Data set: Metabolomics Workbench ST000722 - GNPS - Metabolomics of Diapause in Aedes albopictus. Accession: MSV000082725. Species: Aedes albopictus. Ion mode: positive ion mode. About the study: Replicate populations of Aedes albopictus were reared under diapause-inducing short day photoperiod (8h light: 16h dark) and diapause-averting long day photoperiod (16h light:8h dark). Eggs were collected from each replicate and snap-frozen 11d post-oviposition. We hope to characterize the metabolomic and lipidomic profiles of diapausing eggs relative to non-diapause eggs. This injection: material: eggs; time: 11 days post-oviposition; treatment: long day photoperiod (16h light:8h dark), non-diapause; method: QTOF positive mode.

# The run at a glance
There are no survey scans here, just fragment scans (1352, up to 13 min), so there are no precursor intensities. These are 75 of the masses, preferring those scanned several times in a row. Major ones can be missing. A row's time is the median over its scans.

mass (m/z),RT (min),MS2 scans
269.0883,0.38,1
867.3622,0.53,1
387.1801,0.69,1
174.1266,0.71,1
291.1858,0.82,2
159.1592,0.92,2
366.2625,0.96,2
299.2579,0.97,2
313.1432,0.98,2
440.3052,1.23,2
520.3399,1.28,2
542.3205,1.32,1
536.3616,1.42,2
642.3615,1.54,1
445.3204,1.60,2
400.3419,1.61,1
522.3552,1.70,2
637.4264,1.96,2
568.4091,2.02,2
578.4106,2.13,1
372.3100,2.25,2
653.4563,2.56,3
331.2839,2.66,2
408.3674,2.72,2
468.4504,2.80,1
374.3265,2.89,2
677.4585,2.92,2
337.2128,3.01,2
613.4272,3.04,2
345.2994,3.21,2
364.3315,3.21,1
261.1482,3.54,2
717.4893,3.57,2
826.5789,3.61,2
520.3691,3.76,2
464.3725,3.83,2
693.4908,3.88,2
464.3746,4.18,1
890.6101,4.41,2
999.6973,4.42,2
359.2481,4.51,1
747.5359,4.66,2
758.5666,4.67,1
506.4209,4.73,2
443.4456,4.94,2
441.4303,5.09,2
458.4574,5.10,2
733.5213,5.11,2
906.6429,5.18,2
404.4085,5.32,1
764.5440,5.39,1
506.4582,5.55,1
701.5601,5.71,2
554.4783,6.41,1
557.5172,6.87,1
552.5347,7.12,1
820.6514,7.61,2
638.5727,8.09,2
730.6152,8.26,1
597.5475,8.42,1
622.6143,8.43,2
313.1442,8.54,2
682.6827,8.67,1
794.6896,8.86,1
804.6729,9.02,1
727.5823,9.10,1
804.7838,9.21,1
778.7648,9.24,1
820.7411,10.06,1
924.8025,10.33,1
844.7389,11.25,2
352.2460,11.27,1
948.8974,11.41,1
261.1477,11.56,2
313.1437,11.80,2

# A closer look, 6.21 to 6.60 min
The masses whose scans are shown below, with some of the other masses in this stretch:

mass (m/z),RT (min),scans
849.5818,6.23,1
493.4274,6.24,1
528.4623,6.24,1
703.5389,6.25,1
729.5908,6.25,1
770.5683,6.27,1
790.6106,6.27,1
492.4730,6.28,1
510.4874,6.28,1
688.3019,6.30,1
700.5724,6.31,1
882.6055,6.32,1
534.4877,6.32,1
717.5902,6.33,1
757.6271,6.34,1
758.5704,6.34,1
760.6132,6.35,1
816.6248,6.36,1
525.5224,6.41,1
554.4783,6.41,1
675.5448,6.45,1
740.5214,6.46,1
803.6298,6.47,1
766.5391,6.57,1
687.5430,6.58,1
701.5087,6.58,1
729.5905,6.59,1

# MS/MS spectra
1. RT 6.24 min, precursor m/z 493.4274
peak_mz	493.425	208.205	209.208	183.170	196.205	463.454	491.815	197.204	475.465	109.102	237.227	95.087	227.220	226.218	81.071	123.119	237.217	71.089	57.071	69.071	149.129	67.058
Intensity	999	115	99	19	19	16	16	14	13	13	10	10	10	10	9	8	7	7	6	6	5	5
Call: Tentative composition C31H57O4+.

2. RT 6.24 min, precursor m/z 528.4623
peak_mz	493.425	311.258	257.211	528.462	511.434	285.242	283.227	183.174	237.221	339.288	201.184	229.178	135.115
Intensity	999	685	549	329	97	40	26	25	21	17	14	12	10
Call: DG 12:0_16:1, C31H58O5, [M+NH4]+; diacylglycerol by its class-specific fragments. Double-bond positions are not determined.
Fragment ions:
  257.211: C15H29O3+
  311.258: C19H35O3+
  493.425: C31H57O4+
  511.434: C31H59O5+
  528.462: C31H62NO5+ (precursor)

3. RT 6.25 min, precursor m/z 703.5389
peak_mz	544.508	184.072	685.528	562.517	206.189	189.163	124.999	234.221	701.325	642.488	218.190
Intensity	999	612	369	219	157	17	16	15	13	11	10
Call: Tentative composition C38H76N2O7P+. Likely class: Organic phosphoric acids and derivatives.
Fragment ions:
  184.072: C5H15NO4P+
  206.189: C14H24N+
  544.508: C36H66NO2+
  562.517: C36H68NO3+
  685.528: C38H74N2O6P+

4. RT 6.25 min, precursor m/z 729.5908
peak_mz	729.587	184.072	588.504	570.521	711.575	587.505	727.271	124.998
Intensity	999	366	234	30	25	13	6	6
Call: [M+H]+ of SM 36:2;O2, C41H81N2O6P (rule-based lipid annotation). Only the total of carbons and double bonds is known.
Fragment ions:
  184.072: C5H15NO4P+
  570.521: C38H68NO2+
  711.575: C41H80N2O5P+
  729.587: C41H82N2O6P+ (precursor)

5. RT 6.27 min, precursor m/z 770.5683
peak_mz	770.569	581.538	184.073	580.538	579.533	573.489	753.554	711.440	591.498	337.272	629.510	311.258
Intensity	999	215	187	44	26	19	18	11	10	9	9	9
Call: The ion is best explained as C43H81NO8P+.
Fragment ions:
  184.073: C5H15NO4P+
  337.272: C21H37O3+
  573.489: C37H65O4+
  579.533: C37H71O4+
  591.498: C37H67O5+
  629.510: C40H69O5+
  770.569: C43H81NO8P+ (precursor)

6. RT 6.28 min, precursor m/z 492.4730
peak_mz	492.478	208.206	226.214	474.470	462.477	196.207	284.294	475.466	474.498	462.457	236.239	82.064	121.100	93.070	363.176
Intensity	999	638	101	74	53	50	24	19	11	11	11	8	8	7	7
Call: Probably Cer 32:1;O2, C32H63NO3, as [M+H-H2O]+.
Fragment ions:
  196.207: C13H26N+
  208.206: C14H26N+
  492.478: C32H62NO2+ (precursor)

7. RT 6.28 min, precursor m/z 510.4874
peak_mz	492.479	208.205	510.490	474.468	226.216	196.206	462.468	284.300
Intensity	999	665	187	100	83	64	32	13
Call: Comes out with scan 6, and the two masses fit one molecule, C32H63NO3, as [M+H-H2O]+ there and [M+H]+ here. So this ion is probably C32H64NO3+.
Fragment ions:
  196.206: C13H26N+
  208.205: C14H26N+
  226.216: C14H28NO+
  474.468: C32H60NO+
  492.479: C32H62NO2+
  510.490: C32H64NO3+ (precursor)

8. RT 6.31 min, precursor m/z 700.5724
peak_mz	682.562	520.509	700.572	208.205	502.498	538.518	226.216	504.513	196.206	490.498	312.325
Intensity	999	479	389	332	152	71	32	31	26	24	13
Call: Probably HexCer 34:1;O2, C40H77NO8, as [M+H]+.
Fragment ions:
  208.205: C14H26N+
  502.498: C34H64NO+
  520.509: C34H66NO2+
  538.518: C34H68NO3+
  682.562: C40H76NO7+
  700.572: C40H78NO8+ (precursor)

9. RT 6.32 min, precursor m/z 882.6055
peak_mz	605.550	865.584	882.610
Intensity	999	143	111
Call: C45H89NO13P+; most likely C45H85O13P as [M+NH4]+. No structure assigned. Likely class: Glycerophospholipids.
Fragment ions:
  605.550: C39H73O4+
  865.584: C45H86O13P+
  882.610: C45H89NO13P+ (precursor)

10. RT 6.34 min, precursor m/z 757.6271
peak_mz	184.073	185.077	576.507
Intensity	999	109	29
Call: Lipid SM 38:2;O2 (C43H85N2O6P, [M+H]+); chains and positions are not fixed.
Fragment ions:
  184.073: C5H15NO4P+

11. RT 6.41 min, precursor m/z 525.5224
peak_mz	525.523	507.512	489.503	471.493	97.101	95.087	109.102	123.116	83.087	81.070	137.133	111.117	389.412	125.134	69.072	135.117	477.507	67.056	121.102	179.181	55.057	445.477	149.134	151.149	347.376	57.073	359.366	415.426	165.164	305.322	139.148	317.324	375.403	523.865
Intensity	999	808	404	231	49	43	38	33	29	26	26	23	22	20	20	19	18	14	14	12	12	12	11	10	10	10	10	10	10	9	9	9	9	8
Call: C34H69O3+; most likely C34H68O3 as [M+H]+. No structure assigned.
Fragment ions:
  97.101: C7H13+
  109.102: C8H13+
  123.116: C9H15+
  471.493: C34H63+
  489.503: C34H65O+
  507.512: C34H67O2+
  525.523: C34H69O3+ (precursor)

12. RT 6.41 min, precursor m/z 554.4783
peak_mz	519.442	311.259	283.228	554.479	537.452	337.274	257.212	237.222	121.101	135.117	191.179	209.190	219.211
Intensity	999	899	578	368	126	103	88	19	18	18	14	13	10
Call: DG 14:1_16:1, C33H60O5, [M+NH4]+; diacylglycerol by its class-specific fragments. Double-bond positions are not determined.
Fragment ions:
  257.212: C15H29O3+
  283.228: C17H31O3+
  311.259: C19H35O3+
  337.274: C21H37O3+
  519.442: C33H59O4+
  537.452: C33H61O5+
  554.479: C33H64NO5+ (precursor)

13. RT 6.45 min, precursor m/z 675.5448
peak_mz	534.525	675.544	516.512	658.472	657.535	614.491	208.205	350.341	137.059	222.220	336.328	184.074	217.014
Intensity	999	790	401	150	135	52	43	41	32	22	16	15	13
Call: Lipid PE-Cer 35:1;O2 (C37H75N2O6P, [M+H]+); chains and positions are not fixed.
Fragment ions:
  208.205: C14H26N+
  350.341: C23H44NO+
  516.512: C35H66NO+
  534.525: C35H68NO2+
  614.491: C35H69NO5P+
  657.535: C37H74N2O5P+
  675.544: C37H76N2O6P+ (precursor)

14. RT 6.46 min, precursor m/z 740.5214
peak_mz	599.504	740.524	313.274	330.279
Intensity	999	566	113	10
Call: Composition C41H75NO8P+; not identified further. Likely class: Glycerophospholipids.
Fragment ions:
  313.274: C19H37O3+
  599.504: C39H67O4+
  740.524: C41H75NO8P+ (precursor)

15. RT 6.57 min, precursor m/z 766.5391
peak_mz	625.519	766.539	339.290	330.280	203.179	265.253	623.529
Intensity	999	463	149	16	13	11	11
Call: Level 3: PE 38:5 | C43H76NO8P | [M+H]+.
Fragment ions:
  339.290: C21H39O3+
  625.519: C41H69O4+
  766.539: C43H77NO8P+ (precursor)

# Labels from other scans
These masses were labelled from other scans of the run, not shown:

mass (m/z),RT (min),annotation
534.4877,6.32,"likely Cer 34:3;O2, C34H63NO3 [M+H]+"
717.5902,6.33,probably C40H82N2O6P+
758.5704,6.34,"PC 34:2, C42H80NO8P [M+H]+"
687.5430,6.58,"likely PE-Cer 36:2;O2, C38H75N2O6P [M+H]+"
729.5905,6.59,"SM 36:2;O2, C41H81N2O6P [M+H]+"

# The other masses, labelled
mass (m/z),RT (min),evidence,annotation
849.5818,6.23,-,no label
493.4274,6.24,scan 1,tentatively C31H57O4+
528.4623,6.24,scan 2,"DG 12:0_16:1, C31H58O5 [M+NH4]+"
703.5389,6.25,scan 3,tentatively C38H76N2O7P+
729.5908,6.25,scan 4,"SM 36:2;O2, C41H81N2O6P [M+H]+"
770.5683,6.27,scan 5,C43H81NO8P+
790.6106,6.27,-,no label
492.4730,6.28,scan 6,"likely Cer 32:1;O2, C32H63NO3 [M+H-H2O]+"
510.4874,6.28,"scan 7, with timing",probably [M+H]+ of the molecule that gives 492.4730 (likely Cer 32:1;O2)
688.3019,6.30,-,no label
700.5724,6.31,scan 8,"likely HexCer 34:1;O2, C40H77NO8 [M+H]+"
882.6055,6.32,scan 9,probably C45H85O13P [M+NH4]+
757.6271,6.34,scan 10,"SM 38:2;O2, C43H85N2O6P [M+H]+"
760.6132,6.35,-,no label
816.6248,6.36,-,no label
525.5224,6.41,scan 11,probably C34H68O3 [M+H]+
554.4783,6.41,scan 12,"DG 14:1_16:1, C33H60O5 [M+NH4]+"
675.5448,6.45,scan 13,"PE-Cer 35:1;O2, C37H75N2O6P [M+H]+"
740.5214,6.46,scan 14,C41H75NO8P+
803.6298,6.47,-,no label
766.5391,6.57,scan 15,"PE 38:5, C43H76NO8P [M+H]+"
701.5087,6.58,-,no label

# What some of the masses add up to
- At 6.28 min, 2 masses probably come from one molecule, likely Cer 32:1;O2 (C32H63NO3): 492.4730 [M+H-H2O]+ and 510.4874 [M+H]+.